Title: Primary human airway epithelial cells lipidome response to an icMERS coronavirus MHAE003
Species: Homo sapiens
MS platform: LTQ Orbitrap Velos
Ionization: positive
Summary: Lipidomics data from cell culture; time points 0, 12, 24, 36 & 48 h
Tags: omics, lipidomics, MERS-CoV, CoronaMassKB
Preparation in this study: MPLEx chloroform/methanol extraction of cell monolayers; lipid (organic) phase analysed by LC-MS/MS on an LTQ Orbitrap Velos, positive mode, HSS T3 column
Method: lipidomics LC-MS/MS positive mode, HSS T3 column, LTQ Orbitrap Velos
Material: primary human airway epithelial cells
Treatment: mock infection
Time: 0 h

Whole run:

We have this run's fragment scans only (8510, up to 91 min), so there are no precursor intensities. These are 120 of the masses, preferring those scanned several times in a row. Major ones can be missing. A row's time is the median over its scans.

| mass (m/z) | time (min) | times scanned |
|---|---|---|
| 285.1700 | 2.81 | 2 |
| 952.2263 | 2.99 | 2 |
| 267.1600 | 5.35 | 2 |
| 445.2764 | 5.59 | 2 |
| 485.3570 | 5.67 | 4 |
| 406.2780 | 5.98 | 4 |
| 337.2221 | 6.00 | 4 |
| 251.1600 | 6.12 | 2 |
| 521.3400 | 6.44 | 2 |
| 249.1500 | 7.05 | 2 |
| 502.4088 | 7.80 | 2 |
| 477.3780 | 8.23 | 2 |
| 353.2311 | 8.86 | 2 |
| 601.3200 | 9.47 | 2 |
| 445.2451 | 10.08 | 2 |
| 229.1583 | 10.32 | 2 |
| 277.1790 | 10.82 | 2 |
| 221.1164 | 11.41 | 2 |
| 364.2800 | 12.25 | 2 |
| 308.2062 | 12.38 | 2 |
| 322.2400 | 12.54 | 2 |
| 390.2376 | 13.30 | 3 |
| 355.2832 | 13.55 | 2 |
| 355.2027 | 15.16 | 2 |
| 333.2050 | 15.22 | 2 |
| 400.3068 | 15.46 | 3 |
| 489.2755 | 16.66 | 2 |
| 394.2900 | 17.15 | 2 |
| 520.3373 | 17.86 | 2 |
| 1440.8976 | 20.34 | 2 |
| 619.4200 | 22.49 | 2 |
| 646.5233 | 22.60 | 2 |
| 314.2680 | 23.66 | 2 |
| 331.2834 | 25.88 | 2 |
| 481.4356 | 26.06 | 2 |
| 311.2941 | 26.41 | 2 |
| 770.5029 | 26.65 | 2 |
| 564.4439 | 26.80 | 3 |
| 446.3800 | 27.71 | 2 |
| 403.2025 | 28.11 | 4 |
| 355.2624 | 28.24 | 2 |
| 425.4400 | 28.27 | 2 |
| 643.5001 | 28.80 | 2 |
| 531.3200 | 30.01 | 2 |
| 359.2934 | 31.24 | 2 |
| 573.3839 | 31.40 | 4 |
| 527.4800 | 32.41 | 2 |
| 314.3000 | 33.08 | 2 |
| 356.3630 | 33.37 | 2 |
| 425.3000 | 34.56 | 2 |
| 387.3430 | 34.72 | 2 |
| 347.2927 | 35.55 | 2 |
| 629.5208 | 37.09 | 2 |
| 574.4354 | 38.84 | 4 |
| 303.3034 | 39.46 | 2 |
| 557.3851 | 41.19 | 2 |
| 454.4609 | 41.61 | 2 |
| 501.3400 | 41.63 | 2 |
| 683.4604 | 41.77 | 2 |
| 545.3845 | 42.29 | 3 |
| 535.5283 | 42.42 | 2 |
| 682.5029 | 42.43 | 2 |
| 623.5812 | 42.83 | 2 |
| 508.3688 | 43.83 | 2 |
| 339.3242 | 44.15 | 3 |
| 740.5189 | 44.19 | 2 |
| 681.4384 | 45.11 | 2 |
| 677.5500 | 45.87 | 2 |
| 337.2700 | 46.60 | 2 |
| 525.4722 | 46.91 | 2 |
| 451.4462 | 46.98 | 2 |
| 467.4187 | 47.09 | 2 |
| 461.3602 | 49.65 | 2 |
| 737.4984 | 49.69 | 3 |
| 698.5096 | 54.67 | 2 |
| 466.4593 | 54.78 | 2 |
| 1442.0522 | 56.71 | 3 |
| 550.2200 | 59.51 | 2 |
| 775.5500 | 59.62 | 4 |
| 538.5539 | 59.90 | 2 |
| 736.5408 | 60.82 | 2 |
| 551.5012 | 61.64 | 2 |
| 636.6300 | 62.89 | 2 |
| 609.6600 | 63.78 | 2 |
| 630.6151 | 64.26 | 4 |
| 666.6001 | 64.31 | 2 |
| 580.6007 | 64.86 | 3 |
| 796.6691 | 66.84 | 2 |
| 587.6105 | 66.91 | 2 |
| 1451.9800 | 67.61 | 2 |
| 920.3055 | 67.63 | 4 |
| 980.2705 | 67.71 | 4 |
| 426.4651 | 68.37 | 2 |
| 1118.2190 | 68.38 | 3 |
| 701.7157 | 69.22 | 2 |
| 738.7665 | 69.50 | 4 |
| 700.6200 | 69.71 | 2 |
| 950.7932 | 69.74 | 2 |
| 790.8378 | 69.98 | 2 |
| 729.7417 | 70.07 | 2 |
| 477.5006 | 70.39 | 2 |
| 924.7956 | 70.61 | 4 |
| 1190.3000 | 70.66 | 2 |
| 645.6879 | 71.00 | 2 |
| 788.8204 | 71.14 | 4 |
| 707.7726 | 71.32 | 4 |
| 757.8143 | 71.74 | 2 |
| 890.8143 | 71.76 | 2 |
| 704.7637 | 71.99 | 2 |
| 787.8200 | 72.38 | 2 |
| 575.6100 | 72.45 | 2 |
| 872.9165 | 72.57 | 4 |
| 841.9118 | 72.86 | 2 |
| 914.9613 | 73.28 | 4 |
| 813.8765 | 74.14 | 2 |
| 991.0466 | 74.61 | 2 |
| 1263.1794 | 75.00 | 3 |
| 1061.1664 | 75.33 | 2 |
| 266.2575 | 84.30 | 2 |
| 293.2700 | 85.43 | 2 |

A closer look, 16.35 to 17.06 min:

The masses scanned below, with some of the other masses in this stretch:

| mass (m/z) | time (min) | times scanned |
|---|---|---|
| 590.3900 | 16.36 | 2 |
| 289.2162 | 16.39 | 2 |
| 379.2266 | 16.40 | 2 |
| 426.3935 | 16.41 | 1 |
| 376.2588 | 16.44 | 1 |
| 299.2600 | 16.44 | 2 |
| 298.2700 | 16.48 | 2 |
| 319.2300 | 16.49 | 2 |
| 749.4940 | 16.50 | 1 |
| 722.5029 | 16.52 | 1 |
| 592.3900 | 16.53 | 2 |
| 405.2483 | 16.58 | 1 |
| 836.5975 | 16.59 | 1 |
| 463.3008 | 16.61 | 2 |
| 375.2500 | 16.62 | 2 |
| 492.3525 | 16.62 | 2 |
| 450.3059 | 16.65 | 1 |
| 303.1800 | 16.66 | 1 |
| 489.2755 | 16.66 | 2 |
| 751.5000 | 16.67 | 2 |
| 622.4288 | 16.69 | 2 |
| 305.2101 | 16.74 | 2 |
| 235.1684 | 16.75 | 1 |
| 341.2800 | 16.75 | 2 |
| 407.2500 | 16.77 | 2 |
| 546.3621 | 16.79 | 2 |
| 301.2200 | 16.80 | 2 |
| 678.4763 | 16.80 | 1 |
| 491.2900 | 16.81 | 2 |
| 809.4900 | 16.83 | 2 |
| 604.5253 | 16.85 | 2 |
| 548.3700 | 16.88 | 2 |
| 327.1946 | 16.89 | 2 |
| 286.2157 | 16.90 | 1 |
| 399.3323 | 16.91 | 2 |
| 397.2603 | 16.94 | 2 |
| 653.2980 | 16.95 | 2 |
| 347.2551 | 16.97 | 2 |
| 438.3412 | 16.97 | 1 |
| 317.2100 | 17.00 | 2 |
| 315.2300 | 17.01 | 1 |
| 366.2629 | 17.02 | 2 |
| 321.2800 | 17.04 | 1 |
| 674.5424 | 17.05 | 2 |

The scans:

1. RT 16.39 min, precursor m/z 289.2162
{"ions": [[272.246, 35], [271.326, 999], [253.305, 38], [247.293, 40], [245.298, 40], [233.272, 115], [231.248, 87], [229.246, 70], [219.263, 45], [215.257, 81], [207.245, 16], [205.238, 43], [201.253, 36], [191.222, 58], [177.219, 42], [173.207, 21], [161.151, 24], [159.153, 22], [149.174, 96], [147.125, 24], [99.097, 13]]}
Ion formula C19H29O2+; adduct and structure open. A better scan would help confirm this. Some main peaks are unassigned, so the spectrum may be mixed.

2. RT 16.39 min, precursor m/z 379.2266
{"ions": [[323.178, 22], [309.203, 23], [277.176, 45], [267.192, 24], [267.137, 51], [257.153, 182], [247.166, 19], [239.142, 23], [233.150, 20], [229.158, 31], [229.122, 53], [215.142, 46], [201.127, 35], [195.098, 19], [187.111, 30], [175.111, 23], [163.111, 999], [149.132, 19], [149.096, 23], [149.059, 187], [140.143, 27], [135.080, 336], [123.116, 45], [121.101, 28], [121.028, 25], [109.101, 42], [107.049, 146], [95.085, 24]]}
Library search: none. Formula candidates: C25H31O3+ 0.82. Under C25H31O3+: assigned ions: 267.137 C18H19O2+, 257.153 C17H21O2+, 229.122 C15H17O2+, 215.142 C15H19O+, 163.111 C11H15O+, 149.059 C9H9O2+, 135.080 C9H11O+, 123.116 C9H15+, 109.101 C8H13+, 107.049 C7H7O+.

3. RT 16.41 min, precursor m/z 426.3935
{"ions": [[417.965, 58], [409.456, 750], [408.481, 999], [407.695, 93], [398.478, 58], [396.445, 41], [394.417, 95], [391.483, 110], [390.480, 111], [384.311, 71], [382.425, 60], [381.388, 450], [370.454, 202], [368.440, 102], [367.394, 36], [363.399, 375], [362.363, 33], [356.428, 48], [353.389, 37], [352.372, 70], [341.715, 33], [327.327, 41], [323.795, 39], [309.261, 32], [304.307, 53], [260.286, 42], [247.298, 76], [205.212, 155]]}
Tentative composition C26H52NO3+. A better scan would help confirm this. Some main peaks are unassigned, so the spectrum may be mixed.

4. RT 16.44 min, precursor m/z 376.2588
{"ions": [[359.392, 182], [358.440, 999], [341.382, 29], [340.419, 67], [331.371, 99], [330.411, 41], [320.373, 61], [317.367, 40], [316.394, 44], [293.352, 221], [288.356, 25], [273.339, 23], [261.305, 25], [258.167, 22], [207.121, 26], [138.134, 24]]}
Tentative composition C21H34N3O3+. A better scan would help confirm this.

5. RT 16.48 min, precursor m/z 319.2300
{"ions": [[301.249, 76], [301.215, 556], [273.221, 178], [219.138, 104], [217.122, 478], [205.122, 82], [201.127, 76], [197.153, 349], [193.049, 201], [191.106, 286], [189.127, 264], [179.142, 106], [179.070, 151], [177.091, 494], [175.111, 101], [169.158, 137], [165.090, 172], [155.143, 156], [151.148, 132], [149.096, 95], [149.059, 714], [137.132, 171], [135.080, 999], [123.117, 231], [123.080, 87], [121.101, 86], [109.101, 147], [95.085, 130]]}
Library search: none. No formula scored well. Small ions: 109.101 C8H13+, 95.085 C7H11+.

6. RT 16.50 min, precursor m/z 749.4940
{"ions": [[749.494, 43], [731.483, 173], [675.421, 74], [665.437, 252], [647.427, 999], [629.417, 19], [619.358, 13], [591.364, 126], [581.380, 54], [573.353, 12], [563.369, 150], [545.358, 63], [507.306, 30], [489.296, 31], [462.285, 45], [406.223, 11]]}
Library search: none. Formula candidates: C46H69O8+ 0.74; C41H69N2O10+ 0.20. The first would be C46H68O8 as [M+H]+. Under C46H69O8+: fragment formulas: 731.483 C46H67O7+, 675.421 C42H59O7+, 665.437 C41H61O7+, 647.427 C41H59O6+, 591.364 C37H51O6+, 581.380 C36H53O6+, 563.369 C36H51O5+, 545.358 C36H49O4+. Mass differences fit H2O to 731.483.

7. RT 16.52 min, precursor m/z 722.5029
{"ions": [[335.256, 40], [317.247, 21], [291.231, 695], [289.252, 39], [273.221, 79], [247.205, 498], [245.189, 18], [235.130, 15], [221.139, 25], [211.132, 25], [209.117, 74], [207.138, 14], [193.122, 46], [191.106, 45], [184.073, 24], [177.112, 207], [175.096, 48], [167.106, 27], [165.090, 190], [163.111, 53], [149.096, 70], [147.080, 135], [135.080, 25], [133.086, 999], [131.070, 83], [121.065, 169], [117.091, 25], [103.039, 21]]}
[M+NH4]+ of C37H68O12; a weak lead is CCCCCCCCCc1ccc(OCCOCCOCCOCCOCCOCCOCCOCCOCCOCCOCCO)cc1 or something close to it. (p = 0.53). Class: Phenol ethers.
Annotated peaks:
121.065 C8H9O+
131.070 C6H11O3+
133.086 C6H13O3+
147.080 C10H11O+
149.096 C10H13O+
163.111 C11H15O+
165.090 C10H13O2+
175.096 C8H15O4+
177.112 C8H17O4+
191.106 C12H15O2+
193.122 C12H17O2+
209.117 C12H17O3+
247.205 C17H27O+
273.221 C19H29O+
291.231 C19H31O2+
Ranked candidates for C37H68O12 [M+NH4]+:
CCCCCCCCCc1ccc(OCCOCCOCCOCCOCCOCCOCCOCCOCCOCCOCCO)cc1, p=0.39
CCCCCCC(C)(C)c1ccc(OCCOCCOCCOCCOCCOCCOCCOCCOCCOCCOCCO)cc1, p=0.05
CCC(C)CCC(CC)c1ccc(OCCOCCOCCOCCOCCOCCOCCOCCOCCOCCOCCO)cc1, p=0.05
CCCCCC(C)(CC)c1ccc(OCCOCCOCCOCCOCCOCCOCCOCCOCCOCCOCCO)cc1, p=0.04
not listed, p=0.47

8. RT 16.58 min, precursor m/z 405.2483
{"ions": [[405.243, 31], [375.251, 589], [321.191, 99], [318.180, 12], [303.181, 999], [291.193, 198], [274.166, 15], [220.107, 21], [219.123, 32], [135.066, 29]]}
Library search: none. Formula candidates: C21H33N4O4+ 0.09.

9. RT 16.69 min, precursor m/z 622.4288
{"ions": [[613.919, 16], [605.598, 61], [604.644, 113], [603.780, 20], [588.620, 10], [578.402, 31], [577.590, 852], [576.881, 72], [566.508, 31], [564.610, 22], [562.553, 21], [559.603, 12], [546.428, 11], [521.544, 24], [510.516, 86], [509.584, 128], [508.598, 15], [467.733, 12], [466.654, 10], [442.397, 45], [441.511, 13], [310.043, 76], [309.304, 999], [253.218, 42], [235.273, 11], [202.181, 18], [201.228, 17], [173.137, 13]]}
Ion formula C35H60NO8+; adduct and structure open. A better scan would help confirm this. Some main peaks are unassigned, so the spectrum may be mixed.

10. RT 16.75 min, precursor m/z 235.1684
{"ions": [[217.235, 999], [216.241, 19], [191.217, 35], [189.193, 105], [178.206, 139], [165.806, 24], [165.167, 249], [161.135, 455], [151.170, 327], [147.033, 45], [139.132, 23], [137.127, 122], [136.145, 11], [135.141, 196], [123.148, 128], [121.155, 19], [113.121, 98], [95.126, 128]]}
Ion formula C15H23O2+; adduct and structure open. A better scan would help confirm this. Some main peaks are unassigned, so the spectrum may be mixed.

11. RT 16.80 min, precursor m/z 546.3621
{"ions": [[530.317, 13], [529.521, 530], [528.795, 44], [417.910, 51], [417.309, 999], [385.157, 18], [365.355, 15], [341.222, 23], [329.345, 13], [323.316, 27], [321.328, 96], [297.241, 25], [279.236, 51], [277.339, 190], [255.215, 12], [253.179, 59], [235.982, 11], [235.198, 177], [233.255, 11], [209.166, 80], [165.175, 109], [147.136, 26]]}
Ion formula C28H52NO9+; adduct and structure open. A better scan would help confirm this. Some main peaks are unassigned, so the spectrum may be mixed.

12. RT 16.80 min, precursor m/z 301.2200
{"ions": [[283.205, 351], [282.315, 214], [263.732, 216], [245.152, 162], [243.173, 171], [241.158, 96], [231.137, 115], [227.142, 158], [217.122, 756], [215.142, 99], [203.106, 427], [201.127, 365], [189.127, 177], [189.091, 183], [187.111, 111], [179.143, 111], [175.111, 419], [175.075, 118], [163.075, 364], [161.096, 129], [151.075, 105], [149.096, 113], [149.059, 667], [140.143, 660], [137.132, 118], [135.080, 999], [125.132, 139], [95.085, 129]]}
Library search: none. No formula scored well. Small ions: 137.132 C10H17+, 125.132 C9H17+, 95.085 C7H11+.

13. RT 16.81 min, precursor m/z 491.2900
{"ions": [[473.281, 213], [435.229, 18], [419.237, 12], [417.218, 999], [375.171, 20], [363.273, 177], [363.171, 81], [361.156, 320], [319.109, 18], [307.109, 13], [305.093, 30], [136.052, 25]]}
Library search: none. Formula candidates: C27H43N2O4S+ 0.37. Mass differences fit H2O to 473.281.

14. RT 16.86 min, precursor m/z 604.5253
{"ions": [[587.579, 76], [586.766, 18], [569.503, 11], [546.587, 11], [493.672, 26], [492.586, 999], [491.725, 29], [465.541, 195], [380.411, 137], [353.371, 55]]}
Reads as inorganic or metal-containing ion. A better scan would help confirm this. (p = 0.78)

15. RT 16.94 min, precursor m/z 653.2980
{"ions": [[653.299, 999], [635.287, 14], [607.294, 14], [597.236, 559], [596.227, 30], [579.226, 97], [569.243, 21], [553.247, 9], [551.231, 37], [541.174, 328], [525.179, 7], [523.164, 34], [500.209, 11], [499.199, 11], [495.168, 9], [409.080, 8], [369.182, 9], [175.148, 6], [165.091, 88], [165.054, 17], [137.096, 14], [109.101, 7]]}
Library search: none. Formula candidates: C29H49O16+ 0.80; C42H41N2O5+ 0.11. The first would be C29H48O16 as [M+H]+. Under C29H49O16+: assigned ions: 597.236 C25H41O16+, 579.226 C25H39O15+, 551.231 C24H39O14+, 541.174 C21H33O16+, 523.164 C21H31O15+, 165.091 C10H13O2+. Mass differences fit C4H8 to 597.236.

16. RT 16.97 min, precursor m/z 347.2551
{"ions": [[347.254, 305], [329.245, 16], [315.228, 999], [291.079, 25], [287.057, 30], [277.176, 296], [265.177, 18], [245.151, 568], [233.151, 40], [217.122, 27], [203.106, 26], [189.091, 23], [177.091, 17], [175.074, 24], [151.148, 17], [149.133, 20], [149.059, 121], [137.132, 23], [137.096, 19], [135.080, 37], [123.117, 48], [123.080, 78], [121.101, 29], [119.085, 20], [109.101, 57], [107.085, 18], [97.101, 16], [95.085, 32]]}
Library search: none. Formula candidates: C20H36NaO3+ 0.13; C17H35N2O5+ 0.09. Mass differences fit CH4O to 315.228. Small ions: 109.101 C8H13+.

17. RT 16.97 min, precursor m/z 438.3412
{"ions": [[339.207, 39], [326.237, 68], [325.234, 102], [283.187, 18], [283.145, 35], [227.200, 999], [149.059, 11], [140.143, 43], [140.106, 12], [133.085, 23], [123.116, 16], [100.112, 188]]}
[M+NH4]+ of C22H44O7; a weak lead is CCCCCCCCCCCC(=O)OCCOCCOCCOCCOCCO or something close to it. (p = 0.68). Class: Fatty Acyls.
Annotated peaks:
227.200 C14H27O2+

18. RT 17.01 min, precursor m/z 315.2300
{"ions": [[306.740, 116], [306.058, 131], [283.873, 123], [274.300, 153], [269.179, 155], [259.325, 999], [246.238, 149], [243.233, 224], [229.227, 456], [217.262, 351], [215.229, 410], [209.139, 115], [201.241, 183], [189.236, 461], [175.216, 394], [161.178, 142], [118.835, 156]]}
Tentative composition C21H31O2+. A better scan would help confirm this.

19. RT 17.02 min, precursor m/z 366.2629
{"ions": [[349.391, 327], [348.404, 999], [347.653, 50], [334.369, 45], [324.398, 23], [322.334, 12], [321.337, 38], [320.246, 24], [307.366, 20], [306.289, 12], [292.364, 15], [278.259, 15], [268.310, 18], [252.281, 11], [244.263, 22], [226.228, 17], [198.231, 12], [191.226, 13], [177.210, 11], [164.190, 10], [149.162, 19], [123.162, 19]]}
Tentative composition C21H36NO4+. A better scan would help confirm this. Some main peaks are unassigned, so the spectrum may be mixed.

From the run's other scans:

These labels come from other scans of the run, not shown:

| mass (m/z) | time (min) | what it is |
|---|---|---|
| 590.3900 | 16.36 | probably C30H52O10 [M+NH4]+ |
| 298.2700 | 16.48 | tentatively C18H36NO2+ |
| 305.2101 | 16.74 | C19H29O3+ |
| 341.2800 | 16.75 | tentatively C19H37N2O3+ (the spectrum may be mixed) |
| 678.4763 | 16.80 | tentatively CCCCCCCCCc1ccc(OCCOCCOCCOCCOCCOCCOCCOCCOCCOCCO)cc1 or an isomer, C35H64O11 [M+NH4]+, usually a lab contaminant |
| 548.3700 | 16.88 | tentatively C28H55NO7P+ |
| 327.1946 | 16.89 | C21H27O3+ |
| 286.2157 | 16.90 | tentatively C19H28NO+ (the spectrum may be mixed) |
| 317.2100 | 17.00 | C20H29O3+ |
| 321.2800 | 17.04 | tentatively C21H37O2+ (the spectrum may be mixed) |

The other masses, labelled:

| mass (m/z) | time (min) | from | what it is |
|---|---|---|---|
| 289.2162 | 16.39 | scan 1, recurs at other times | probably C19H29O2+ (the spectrum may be mixed) (perhaps background, or a peak's tail) |
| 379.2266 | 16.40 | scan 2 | no label |
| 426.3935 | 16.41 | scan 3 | tentatively C26H52NO3+ (the spectrum may be mixed) |
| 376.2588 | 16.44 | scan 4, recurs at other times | tentatively C21H34N3O3+ (perhaps background, or a peak's tail) |
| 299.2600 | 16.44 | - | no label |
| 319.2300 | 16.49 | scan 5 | no label |
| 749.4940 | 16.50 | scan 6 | no label |
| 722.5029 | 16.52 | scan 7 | tentatively CCCCCCCCCc1ccc(OCCOCCOCCOCCOCCOCCOCCOCCOCCOCCOCCO)cc1 or an isomer, C37H68O12 [M+NH4]+, usually a lab contaminant |
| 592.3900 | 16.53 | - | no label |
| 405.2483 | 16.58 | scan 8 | no label |
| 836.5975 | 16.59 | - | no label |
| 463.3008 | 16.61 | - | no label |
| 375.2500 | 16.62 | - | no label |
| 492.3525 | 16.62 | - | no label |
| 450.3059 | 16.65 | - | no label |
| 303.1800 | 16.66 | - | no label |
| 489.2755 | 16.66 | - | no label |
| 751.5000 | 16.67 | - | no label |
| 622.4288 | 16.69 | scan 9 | probably C35H60NO8+ (the spectrum may be mixed) |
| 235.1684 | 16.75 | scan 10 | probably C15H23O2+ (the spectrum may be mixed) |
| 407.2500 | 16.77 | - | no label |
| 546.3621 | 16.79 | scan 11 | probably C28H52NO9+ (the spectrum may be mixed) |
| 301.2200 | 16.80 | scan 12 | no label |
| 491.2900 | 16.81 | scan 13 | no label |
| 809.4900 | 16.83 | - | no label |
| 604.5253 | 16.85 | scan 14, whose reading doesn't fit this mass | no label |
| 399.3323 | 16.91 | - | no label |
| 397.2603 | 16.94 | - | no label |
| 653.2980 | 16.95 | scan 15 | no label |
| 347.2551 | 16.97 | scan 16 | no label |
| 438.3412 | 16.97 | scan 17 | tentatively CCCCCCCCCCCC(=O)OCCOCCOCCOCCOCCO or an isomer, C22H44O7 [M+NH4]+, usually a lab contaminant |
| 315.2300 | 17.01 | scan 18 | tentatively C21H31O2+ |
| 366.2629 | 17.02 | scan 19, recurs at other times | tentatively C21H36NO4+ (the spectrum may be mixed) (perhaps background, or a peak's tail) |
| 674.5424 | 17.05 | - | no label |